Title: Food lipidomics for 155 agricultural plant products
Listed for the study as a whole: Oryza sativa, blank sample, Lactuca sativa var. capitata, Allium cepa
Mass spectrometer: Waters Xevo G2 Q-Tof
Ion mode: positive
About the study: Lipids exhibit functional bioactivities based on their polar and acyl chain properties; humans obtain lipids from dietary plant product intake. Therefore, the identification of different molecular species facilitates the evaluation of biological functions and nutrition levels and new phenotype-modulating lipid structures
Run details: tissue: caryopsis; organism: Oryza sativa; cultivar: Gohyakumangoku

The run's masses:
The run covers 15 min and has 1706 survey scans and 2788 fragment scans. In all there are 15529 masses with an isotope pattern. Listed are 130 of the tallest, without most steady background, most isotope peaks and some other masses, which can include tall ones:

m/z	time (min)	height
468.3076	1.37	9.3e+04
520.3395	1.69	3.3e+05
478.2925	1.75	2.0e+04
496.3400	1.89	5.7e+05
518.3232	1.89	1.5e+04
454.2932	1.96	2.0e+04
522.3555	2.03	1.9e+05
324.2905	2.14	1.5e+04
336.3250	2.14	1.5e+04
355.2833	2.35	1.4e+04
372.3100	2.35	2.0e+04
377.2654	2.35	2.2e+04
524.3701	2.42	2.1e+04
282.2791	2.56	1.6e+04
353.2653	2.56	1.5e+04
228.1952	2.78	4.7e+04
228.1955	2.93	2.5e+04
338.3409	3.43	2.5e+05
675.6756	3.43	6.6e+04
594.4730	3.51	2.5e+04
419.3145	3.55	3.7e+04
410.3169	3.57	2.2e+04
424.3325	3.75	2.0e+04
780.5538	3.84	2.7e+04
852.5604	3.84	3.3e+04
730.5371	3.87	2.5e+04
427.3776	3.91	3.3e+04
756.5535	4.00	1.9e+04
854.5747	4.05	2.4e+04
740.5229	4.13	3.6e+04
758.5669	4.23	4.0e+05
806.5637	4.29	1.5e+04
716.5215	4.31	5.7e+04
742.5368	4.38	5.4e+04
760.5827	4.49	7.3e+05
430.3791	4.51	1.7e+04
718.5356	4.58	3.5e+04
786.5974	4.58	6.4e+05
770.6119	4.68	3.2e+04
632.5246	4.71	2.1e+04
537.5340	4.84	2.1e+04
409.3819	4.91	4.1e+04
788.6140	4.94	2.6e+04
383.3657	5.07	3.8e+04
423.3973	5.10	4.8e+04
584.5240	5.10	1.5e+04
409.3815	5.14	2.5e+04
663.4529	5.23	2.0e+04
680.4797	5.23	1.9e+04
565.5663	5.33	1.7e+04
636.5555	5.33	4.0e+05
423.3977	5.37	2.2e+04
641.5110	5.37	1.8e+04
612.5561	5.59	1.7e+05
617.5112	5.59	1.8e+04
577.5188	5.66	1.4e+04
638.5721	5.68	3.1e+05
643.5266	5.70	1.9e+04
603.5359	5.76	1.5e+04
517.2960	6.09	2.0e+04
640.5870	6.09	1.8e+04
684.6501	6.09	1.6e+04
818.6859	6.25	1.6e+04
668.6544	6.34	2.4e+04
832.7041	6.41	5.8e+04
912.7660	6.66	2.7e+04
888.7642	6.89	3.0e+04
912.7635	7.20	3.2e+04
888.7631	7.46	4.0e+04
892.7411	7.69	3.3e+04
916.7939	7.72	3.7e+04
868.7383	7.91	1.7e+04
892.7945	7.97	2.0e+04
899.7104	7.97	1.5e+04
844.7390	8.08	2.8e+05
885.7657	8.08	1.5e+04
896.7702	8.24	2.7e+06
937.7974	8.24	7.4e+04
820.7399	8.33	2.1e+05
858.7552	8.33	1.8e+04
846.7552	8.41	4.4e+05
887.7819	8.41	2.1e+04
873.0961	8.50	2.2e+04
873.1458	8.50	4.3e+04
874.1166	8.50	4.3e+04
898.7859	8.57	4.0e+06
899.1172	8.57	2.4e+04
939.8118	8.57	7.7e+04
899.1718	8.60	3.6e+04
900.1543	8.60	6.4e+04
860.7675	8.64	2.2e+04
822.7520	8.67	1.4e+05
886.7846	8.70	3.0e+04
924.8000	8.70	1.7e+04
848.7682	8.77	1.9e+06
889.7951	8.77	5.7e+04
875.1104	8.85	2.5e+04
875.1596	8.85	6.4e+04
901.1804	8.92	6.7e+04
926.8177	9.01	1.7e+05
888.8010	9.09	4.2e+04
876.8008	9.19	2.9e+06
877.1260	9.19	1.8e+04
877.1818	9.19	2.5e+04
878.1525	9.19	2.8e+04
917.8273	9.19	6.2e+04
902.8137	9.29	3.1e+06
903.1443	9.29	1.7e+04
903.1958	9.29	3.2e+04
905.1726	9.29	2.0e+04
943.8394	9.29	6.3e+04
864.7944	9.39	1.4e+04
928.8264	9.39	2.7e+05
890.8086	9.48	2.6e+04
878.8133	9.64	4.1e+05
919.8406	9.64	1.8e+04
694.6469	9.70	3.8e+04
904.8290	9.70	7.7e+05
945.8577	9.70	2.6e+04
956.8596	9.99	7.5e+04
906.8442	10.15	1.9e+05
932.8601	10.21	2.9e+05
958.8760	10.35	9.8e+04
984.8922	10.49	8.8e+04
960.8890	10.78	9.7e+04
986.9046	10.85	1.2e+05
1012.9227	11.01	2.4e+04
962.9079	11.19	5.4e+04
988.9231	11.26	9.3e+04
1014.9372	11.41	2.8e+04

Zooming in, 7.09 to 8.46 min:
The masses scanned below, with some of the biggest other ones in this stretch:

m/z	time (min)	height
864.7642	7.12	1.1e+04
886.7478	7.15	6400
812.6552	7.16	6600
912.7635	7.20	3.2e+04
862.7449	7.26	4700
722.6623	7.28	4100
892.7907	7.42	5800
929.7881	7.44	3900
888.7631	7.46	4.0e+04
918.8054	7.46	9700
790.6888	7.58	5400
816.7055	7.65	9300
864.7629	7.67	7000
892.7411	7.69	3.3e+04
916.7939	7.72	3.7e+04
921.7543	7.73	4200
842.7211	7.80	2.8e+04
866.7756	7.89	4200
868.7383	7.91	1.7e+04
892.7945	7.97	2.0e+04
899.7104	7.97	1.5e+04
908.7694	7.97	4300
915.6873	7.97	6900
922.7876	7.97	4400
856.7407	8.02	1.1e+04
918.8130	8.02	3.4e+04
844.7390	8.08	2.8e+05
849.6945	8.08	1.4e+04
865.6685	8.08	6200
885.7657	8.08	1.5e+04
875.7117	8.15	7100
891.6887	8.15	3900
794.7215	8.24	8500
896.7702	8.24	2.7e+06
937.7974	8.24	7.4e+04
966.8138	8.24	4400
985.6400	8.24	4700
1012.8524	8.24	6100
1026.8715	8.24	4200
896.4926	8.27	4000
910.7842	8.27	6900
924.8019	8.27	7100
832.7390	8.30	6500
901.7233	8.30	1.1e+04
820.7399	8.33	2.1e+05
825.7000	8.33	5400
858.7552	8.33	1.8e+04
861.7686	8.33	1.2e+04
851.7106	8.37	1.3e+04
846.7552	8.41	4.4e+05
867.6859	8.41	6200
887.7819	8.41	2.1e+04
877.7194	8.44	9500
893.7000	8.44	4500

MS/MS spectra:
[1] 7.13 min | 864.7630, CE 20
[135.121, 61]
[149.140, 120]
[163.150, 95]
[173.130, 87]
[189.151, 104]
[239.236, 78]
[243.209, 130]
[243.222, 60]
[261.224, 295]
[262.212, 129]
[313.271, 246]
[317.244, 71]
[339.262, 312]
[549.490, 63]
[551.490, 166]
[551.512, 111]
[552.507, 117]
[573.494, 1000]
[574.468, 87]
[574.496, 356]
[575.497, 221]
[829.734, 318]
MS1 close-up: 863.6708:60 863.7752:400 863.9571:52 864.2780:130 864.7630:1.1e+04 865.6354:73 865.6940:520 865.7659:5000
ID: Ion formula C53H102NO7+; adduct and structure open. Confidence 0.97. Likely class: Glycerolipids.
Assigned peaks: m/z 239.236 C16H31O+; m/z 243.209 C18H27+; m/z 313.271 C19H37O3+; m/z 549.490 C35H65O4+; m/z 574.468 C32H64NO7+; m/z 829.734 C53H97O6+ (H2O + NH3 lost)

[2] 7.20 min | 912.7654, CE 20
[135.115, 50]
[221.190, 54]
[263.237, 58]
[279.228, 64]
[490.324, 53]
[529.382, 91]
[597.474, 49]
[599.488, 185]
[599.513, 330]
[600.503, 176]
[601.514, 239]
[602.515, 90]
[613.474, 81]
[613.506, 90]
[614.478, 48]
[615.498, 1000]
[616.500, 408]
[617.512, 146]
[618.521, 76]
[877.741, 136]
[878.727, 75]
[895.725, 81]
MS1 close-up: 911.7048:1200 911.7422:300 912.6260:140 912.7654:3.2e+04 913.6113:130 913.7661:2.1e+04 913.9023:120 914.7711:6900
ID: Ion formula C55H103NNaO7+; adduct and structure open. This ion alone may not settle the call. Confidence 0.95.
Assigned peaks: m/z 221.190 C15H25O+; m/z 263.237 C18H31O+; m/z 279.228 C16H32NaO2+; m/z 600.503 C38H66NO4+; m/z 601.514 C37H70NaO4+; m/z 614.478 C36H65NNaO5+

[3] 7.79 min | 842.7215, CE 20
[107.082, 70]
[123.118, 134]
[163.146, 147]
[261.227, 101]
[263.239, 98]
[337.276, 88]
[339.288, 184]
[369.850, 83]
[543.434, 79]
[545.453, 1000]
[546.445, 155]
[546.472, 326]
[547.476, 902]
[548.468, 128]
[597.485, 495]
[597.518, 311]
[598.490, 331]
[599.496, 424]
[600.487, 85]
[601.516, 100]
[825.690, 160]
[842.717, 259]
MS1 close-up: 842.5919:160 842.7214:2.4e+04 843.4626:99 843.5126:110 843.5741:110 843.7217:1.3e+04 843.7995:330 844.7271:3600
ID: Ion formula C53H96NO6+; adduct and structure open. Confidence 0.98. Likely class: Glycerolipids.
Assigned peaks: m/z 263.239 C18H31O+; m/z 337.276 C21H37O3+; m/z 339.288 C21H39O3+; m/z 545.453 C35H61O4+; m/z 546.472 C31H64NO6+; m/z 547.476 C35H63O4+; m/z 548.468 C34H62NO4+; m/z 597.485 C39H65O4+; m/z 601.516 C39H69O4+; m/z 825.690 C53H93O6+ (NH3 lost); m/z 842.717 precursor

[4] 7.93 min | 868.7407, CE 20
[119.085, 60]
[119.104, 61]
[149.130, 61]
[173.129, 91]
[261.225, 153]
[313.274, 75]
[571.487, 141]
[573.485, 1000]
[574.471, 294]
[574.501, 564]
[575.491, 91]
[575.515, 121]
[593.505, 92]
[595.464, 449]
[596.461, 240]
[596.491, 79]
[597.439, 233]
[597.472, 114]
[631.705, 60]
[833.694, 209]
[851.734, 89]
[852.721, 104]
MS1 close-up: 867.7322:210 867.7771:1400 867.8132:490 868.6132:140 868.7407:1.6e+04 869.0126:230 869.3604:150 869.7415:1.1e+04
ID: Ion formula C55H98NO6+; adduct and structure open. Confidence 0.96.
Assigned peaks: m/z 119.085 C9H11+; m/z 313.274 C19H37O3+; m/z 573.485 C37H65O4+; m/z 574.501 C33H68NO6+; m/z 575.515 C41H67O+; m/z 596.491 C35H66NO6+

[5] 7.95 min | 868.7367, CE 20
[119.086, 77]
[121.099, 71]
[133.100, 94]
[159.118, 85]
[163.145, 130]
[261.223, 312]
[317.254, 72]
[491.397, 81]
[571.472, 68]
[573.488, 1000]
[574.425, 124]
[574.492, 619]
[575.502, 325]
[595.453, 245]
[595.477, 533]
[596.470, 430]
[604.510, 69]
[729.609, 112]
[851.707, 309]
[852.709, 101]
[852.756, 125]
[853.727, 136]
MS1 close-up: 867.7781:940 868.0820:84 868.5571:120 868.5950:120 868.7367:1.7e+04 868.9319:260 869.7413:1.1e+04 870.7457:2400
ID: Ion formula C55H98NO6+; adduct and structure open. Confidence 0.98.
Assigned peaks: m/z 119.086 C9H11+; m/z 133.100 C10H13+; m/z 159.118 C12H15+; m/z 261.223 C18H29O+; m/z 571.472 C37H63O4+; m/z 573.488 C37H65O4+; m/z 575.502 C37H67O4+; m/z 595.477 C39H63O4+; m/z 596.470 C38H62NO4+; m/z 729.609 C46H81O6+ (C9H17N lost); m/z 851.707 C55H95O6+ (NH3 lost)

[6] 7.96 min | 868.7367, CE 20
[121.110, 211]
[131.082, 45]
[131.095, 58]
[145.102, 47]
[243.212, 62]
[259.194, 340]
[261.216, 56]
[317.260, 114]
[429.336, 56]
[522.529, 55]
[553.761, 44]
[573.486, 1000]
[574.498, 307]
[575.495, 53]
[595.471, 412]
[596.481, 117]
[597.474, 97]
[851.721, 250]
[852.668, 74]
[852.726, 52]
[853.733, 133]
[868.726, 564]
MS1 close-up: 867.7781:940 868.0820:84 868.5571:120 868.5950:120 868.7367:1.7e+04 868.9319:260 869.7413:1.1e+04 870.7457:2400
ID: Ion formula C55H98NO6+; adduct and structure open. Confidence 0.98. Likely class: Glycerolipids.
Assigned peaks: m/z 145.102 C11H13+; m/z 243.212 C18H27+; m/z 429.336 C28H45O3+; m/z 573.486 C37H65O4+; m/z 595.471 C39H63O4+

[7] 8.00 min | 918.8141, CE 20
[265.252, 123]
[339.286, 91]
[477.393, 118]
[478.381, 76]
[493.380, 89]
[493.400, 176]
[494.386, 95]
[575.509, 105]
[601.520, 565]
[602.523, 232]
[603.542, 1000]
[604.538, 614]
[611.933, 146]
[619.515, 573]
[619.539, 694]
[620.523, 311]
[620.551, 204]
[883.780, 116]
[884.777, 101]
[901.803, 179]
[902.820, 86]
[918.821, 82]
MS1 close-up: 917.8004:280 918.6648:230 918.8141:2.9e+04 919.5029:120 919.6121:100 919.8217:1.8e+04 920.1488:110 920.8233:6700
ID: Ion formula C57H108NO7+; adduct and structure open. Confidence 0.96. Likely class: Glycerolipids.
Assigned peaks: m/z 265.252 C18H33O+; m/z 477.393 C30H53O4+; m/z 493.380 C37H49+; m/z 493.400 C34H53O2+; m/z 494.386 C29H52NO5+; m/z 601.520 C39H69O4+; m/z 620.523 C38H70NO5+; m/z 620.551 C35H74NO7+; m/z 883.780 C57H103O6+ (H2O + NH3 lost); m/z 884.777 C56H102NO6+; m/z 918.821 precursor

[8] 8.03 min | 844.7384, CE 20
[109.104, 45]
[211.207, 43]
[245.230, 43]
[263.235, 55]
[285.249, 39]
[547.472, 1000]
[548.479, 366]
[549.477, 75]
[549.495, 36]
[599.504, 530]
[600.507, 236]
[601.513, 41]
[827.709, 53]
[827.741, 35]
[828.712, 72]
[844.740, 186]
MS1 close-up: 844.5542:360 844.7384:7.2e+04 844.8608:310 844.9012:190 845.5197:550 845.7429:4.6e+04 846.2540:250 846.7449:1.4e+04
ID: Lipid: TG 50:4 (C53H94O6, [M+NH4]+).
Assigned peaks: m/z 211.207 C14H27O+; m/z 263.235 C18H31O+; m/z 547.472 C35H63O4+; m/z 599.504 C39H67O4+; m/z 827.709 C53H95O6+ (NH3 lost); m/z 828.712 C52H94NO6+ (CH4 lost); m/z 844.740 precursor

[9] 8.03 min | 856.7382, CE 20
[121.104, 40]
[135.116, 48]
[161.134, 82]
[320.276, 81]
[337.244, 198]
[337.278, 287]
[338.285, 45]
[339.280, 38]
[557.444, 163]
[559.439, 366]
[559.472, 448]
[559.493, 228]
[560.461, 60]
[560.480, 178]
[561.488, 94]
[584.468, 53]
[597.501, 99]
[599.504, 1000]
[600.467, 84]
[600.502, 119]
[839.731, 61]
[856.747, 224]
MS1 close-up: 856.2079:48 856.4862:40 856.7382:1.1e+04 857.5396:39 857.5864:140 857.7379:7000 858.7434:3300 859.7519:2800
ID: Ion formula C54H98NO6+; adduct and structure open. Confidence 0.96. Likely class: Glycerolipids.
Assigned peaks: m/z 135.116 C10H15+; m/z 338.285 C24H36N+; m/z 559.439 C35H59O5+; m/z 559.472 C36H63O4+; m/z 559.493 C33H67O6+; m/z 561.488 C36H65O4+; m/z 584.468 C37H62NO4+; m/z 599.504 C39H67O4+; m/z 600.467 C37H62NO5+; m/z 600.502 C38H66NO4+; m/z 856.747 precursor

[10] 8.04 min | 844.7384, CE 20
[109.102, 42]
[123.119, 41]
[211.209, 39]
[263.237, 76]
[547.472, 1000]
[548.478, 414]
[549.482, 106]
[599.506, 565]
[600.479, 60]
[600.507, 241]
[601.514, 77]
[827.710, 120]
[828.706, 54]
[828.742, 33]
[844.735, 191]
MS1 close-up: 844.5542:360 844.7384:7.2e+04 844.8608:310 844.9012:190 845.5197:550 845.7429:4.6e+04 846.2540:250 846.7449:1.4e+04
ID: [M+NH4]+ of TG 50:4, C53H94O6 (rule-based lipid annotation). Only the total of carbons and double bonds is known.
Assigned peaks: m/z 109.102 C8H13+; m/z 263.237 C18H31O+; m/z 547.472 C35H63O4+; m/z 599.506 C39H67O4+; m/z 601.514 C39H69O4+; m/z 827.710 C53H95O6+ (NH3 lost); m/z 828.706 C52H94NO6+ (CH4 lost); m/z 844.735 precursor

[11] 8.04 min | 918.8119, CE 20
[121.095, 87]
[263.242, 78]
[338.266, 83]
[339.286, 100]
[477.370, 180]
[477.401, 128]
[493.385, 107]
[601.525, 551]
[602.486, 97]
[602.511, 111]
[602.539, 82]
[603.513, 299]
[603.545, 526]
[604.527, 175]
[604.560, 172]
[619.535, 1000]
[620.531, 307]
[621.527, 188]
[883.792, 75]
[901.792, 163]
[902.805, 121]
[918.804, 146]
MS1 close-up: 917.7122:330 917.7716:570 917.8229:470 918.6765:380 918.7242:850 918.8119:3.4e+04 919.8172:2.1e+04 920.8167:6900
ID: Ion formula C57H108NO7+; adduct and structure open. Confidence 0.94. Likely class: Glycerolipids.
Assigned peaks: m/z 338.266 C20H36NO3+; m/z 477.370 C33H49O2+; m/z 602.539 C35H72NO6+; m/z 619.535 C39H71O5+; m/z 901.792 C57H105O7+ (NH3 lost); m/z 918.804 precursor

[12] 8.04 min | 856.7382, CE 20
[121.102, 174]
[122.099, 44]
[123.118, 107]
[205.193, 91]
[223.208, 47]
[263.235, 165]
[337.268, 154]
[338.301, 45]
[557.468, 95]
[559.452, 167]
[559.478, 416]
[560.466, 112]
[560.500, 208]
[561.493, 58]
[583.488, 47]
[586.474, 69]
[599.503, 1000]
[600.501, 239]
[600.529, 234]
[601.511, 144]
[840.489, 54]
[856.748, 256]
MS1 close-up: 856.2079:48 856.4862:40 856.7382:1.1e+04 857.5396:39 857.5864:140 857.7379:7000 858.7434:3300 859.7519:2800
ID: Ion formula C54H98NO6+; adduct and structure open. Confidence 0.97. Likely class: Glycerolipids.
Assigned peaks: m/z 121.102 C9H13+; m/z 123.118 C9H15+; m/z 263.235 C18H31O+; m/z 560.466 C35H62NO4+; m/z 583.488 C35H67O6+; m/z 599.503 C39H67O4+; m/z 600.501 C38H66NO4+; m/z 856.748 precursor

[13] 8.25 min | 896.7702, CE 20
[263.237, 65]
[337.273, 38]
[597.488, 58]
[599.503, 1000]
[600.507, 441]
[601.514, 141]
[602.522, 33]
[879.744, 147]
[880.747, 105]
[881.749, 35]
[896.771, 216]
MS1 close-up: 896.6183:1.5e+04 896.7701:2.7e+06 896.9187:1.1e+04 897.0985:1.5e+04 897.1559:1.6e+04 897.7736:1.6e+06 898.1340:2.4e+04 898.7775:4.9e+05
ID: triacylglycerol; TG 54:6; C57H98O6; [M+NH4]+.
Assigned peaks: m/z 263.237 C18H31O+; m/z 597.488 C39H65O4+; m/z 599.503 C39H67O4+; m/z 879.744 C57H99O6+ (NH3 lost); m/z 896.771 precursor

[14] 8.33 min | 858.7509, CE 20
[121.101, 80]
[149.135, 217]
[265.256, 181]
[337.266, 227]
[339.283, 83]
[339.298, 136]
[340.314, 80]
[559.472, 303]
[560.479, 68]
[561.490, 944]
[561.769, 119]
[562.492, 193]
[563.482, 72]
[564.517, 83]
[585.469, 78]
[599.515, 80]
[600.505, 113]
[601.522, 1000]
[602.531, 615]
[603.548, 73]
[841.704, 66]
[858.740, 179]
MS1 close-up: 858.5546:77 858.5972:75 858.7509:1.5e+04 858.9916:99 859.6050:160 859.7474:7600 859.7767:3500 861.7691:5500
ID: Ion formula C54H100NO6+; adduct and structure open. Confidence 0.96.
Assigned peaks: m/z 121.101 C9H13+; m/z 559.472 C36H63O4+; m/z 561.490 C36H65O4+; m/z 601.522 C39H69O4+; m/z 602.531 C35H72NO6+

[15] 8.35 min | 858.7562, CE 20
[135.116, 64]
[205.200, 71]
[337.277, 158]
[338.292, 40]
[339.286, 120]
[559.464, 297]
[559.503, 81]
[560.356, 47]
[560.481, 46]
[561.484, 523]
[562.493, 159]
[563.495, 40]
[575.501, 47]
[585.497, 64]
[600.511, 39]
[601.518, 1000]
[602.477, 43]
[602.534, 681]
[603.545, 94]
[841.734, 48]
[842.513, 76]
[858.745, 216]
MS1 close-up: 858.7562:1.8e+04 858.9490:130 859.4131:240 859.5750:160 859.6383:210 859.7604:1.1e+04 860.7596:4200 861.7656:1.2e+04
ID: Ion formula C54H100NO6+; adduct and structure open. Confidence 0.96. Likely class: Glycerolipids.
Assigned peaks: m/z 135.116 C10H15+; m/z 561.484 C36H65O4+; m/z 575.501 C37H67O4+; m/z 601.518 C39H69O4+; m/z 602.477 C37H64NO5+; m/z 602.534 C35H72NO6+; m/z 841.734 C54H97O6+ (NH3 lost); m/z 858.745 precursor

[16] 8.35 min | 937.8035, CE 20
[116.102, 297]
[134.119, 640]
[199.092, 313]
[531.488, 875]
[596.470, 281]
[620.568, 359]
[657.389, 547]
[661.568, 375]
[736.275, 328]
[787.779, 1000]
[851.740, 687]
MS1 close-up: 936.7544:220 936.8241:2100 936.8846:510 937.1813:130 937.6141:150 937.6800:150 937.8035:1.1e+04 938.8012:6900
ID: Ion formula C59H105N2O6+; adduct and structure open. This ion alone may not settle the call. Confidence 0.92.
Assigned peaks: m/z 134.119 C6H16NO2+; m/z 199.092 C5H15N2O6+; m/z 531.488 C34H63N2O2+; m/z 596.470 C38H62NO4+; m/z 661.568 C44H73N2O2+; m/z 787.779 C55H99N2+ (C4H6O6 lost); m/z 851.740 C58H95N2O2+

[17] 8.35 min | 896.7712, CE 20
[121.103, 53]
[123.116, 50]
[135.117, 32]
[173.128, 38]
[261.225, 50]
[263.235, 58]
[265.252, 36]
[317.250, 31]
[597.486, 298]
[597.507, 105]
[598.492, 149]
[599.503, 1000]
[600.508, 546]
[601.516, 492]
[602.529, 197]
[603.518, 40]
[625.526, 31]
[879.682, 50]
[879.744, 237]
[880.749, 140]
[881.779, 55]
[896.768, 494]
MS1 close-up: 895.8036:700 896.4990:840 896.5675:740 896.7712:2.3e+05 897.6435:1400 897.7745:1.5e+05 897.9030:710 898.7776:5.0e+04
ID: triacylglycerol; TG 54:6; C57H98O6; [M+NH4]+.
Assigned peaks: m/z 123.116 C9H15+; m/z 263.235 C18H31O+; m/z 597.486 C39H65O4+; m/z 597.507 C36H69O6+; m/z 599.503 C39H67O4+; m/z 601.516 C39H69O4+; m/z 879.744 C57H99O6+ (NH3 lost); m/z 896.768 precursor

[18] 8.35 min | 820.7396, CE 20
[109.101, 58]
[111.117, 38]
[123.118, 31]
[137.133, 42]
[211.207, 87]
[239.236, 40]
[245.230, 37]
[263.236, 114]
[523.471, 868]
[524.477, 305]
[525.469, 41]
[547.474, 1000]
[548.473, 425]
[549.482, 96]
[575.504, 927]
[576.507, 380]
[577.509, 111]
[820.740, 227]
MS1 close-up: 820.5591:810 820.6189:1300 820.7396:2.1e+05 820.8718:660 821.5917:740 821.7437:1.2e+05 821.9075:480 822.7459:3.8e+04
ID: triacylglycerol; TG 48:2; C51H94O6; [M+NH4]+.
Assigned peaks: m/z 109.101 C8H13+; m/z 137.133 C10H17+; m/z 211.207 C14H27O+; m/z 263.236 C18H31O+; m/z 523.471 C33H63O4+; m/z 547.474 C35H63O4+; m/z 575.504 C37H67O4+; m/z 820.740 precursor

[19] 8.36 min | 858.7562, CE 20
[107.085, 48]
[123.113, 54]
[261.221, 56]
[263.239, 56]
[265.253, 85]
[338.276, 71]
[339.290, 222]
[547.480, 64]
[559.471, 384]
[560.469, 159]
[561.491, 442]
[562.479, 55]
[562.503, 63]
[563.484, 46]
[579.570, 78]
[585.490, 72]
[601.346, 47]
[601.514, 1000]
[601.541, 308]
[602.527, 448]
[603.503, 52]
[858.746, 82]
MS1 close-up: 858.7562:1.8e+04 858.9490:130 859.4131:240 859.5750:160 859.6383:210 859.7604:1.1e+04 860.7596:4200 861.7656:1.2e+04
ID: triacylglycerol; TG 51:4; C54H96O6; [M+NH4]+. Sum composition; the individual chains are not resolved.
Assigned peaks: m/z 107.085 C8H11+; m/z 261.221 C18H29O+; m/z 265.253 C18H33O+; m/z 339.290 C21H39O3+; m/z 559.471 C36H63O4+; m/z 560.469 C35H62NO4+; m/z 561.491 C36H65O4+; m/z 562.479 C35H64NO4+; m/z 562.503 C32H68NO6+; m/z 579.570 C38H75O3+; m/z 585.490 C38H65O4+; m/z 601.514 C39H69O4+; m/z 601.541 C36H73O6+; m/z 603.503 C38H67O5+; m/z 858.746 precursor

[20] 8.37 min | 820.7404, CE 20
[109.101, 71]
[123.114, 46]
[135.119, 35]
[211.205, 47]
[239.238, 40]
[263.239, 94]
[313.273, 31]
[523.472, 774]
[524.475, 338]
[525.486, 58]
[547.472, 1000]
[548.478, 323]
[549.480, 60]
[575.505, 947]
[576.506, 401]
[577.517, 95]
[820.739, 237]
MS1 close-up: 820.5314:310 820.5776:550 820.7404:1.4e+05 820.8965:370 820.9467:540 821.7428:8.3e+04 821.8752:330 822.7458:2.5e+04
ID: Level 3: TG 48:2 | C51H94O6 | [M+NH4]+.
Assigned peaks: m/z 109.101 C8H13+; m/z 211.205 C14H27O+; m/z 239.238 C16H31O+; m/z 263.239 C18H31O+; m/z 523.472 C33H63O4+; m/z 525.486 C33H65O4+; m/z 547.472 C35H63O4+; m/z 575.505 C37H67O4+; m/z 577.517 C37H69O4+; m/z 820.739 precursor

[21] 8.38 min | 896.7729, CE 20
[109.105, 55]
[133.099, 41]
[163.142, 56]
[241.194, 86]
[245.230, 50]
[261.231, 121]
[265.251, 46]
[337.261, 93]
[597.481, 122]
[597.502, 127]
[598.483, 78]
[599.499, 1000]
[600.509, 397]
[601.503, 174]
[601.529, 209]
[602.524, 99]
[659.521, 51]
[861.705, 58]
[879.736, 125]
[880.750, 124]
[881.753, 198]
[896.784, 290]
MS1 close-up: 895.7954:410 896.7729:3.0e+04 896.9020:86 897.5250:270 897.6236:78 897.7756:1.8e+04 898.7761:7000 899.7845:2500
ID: Ion formula C57H102NO6+; adduct and structure open. Confidence 0.98. Likely class: Glycerolipids.
Assigned peaks: m/z 241.194 C18H25+; m/z 265.251 C18H33O+; m/z 598.483 C38H64NO4+; m/z 599.499 C39H67O4+; m/z 659.521 C41H71O6+

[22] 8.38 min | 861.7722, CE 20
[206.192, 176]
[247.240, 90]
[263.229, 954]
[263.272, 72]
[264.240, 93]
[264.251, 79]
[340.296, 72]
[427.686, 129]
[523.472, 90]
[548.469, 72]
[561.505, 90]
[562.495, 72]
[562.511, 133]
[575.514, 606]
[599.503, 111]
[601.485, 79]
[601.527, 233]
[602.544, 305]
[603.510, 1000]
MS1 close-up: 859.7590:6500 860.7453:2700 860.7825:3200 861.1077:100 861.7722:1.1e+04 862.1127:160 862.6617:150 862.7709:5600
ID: Best ion formula, uncertain: C53H101N2O6+. This ion alone may not settle the call. Confidence 0.74.
Assigned peaks: m/z 206.192 C14H24N+; m/z 247.240 C13H31N2O2+; m/z 263.272 C19H35+; m/z 523.472 C33H63O4+; m/z 548.469 C34H62NO4+; m/z 561.505 C33H69O6+; m/z 575.514 C36H67N2O3+; m/z 599.503 C34H67N2O6+; m/z 603.510 C37H67N2O4+

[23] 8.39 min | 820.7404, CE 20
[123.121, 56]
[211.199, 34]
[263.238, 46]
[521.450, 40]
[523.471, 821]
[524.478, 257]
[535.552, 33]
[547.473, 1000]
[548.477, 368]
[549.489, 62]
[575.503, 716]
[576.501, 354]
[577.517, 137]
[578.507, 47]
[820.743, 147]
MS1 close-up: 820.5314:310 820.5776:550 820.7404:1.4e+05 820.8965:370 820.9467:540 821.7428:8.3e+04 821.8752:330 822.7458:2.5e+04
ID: Ion formula C51H98NO6+; adduct and structure open. Confidence 1.00. Likely class: Glycerolipids.
Assigned peaks: m/z 263.238 C18H31O+; m/z 523.471 C33H63O4+; m/z 547.473 C35H63O4+; m/z 549.489 C35H65O4+; m/z 575.503 C37H67O4+; m/z 576.501 C36H66NO4+; m/z 577.517 C37H69O4+; m/z 820.743 precursor

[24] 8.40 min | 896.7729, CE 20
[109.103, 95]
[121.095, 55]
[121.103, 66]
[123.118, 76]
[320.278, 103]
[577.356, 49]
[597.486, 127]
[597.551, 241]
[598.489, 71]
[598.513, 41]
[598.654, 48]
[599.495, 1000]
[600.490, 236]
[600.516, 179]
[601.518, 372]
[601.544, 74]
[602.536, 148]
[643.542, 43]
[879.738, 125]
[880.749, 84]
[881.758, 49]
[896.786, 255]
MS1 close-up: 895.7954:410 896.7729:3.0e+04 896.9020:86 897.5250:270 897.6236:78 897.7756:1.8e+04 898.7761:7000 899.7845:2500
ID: Ion formula C57H102NO6+; adduct and structure open. Confidence 0.96. Likely class: Glycerolipids.
Assigned peaks: m/z 320.278 C17H38NO4+; m/z 597.486 C39H65O4+; m/z 600.516 C35H70NO6+; m/z 601.518 C39H69O4+; m/z 602.536 C35H72NO6+; m/z 879.738 C57H99O6+ (NH3 lost)

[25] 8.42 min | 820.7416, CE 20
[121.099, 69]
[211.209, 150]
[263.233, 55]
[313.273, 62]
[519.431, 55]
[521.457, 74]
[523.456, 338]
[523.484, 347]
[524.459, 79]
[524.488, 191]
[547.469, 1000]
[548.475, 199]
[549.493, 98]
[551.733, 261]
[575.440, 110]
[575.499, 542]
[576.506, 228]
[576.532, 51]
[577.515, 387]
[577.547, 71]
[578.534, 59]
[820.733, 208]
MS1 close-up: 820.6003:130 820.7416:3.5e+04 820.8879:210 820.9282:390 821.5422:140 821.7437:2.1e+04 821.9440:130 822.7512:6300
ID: Ion formula C51H98NO6+; adduct and structure open. Confidence 0.91. Likely class: Glycerolipids.
Assigned peaks: m/z 313.273 C19H37O3+; m/z 521.457 C33H61O4+; m/z 547.469 C35H63O4+; m/z 575.499 C37H67O4+; m/z 576.532 C37H70NO3+; m/z 577.515 C37H69O4+; m/z 820.733 precursor

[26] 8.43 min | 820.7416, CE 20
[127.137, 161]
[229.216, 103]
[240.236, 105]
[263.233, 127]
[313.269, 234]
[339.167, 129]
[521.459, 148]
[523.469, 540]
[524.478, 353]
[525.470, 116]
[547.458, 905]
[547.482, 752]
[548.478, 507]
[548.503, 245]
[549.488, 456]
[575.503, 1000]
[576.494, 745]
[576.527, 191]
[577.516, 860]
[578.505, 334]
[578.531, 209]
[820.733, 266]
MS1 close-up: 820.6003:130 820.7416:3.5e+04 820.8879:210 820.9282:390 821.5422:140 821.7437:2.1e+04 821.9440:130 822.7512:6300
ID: Ion formula C51H98NO6+; adduct and structure open. Confidence 0.95. Likely class: Glycerolipids.
Assigned peaks: m/z 229.216 C14H29O2+; m/z 521.459 C33H61O4+; m/z 523.469 C33H63O4+; m/z 548.503 C35H66NO3+; m/z 549.488 C35H65O4+; m/z 575.503 C37H67O4+; m/z 577.516 C37H69O4+; m/z 820.733 precursor

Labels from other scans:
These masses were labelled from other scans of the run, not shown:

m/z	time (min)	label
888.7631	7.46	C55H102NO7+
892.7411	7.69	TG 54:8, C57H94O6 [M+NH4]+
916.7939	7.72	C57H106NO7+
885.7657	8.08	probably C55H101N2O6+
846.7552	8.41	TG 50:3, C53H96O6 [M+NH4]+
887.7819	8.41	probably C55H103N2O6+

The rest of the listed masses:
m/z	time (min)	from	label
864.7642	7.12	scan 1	C53H102NO7+
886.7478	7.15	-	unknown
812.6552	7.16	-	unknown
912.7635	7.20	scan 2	probably C55H103NNaO7+
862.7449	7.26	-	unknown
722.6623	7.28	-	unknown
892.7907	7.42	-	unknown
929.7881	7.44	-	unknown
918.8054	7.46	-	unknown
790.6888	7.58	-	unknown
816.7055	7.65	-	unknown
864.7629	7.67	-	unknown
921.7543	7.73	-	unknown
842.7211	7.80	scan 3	C53H96NO6+
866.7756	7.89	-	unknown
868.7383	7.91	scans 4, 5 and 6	C55H98NO6+
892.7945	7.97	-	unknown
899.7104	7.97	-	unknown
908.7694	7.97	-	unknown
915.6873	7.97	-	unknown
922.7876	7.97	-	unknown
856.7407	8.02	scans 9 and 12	C54H98NO6+
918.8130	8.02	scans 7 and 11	C57H108NO7+
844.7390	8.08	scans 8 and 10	TG 50:4, C53H94O6 [M+NH4]+
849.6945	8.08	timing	probably [M+Na]+ of the molecule that gives 844.7390 (TG 50:4)
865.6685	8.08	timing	probably [M+K]+ of the molecule that gives 844.7390 (TG 50:4)
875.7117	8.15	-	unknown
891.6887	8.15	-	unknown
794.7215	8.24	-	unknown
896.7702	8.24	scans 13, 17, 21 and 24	TG 54:6, C57H98O6 [M+NH4]+
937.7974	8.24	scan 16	probably C59H105N2O6+
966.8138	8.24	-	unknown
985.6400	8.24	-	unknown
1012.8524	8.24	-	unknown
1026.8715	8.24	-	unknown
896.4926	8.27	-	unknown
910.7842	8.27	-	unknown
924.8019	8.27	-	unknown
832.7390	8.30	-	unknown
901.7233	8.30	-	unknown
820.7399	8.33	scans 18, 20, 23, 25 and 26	TG 48:2, C51H94O6 [M+NH4]+
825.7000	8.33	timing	probably [M+Na]+ of the molecule that gives 820.7399 (TG 48:2)
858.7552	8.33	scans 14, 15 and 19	TG 51:4, C54H96O6 [M+NH4]+
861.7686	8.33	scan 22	tentatively C53H101N2O6+
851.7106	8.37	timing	probably [M+Na]+ of the molecule that gives 846.7552 (TG 50:3)
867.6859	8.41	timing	probably [M+K]+ of the molecule that gives 846.7552 (TG 50:3)
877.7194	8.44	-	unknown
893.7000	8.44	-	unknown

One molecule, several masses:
- At 8.08 min, 3 masses probably come from one molecule, TG 50:4 (C53H94O6): 844.7390 [M+NH4]+, 849.6945 [M+Na]+ and 865.6685 [M+K]+.
- At 8.33 min, 2 masses probably come from one molecule, TG 48:2 (C51H94O6): 820.7399 [M+NH4]+ and 825.7000 [M+Na]+.
- At 8.41 min, 3 masses probably come from one molecule, TG 50:3 (C53H96O6): 846.7552 [M+NH4]+, 851.7106 [M+Na]+ and 867.6859 [M+K]+.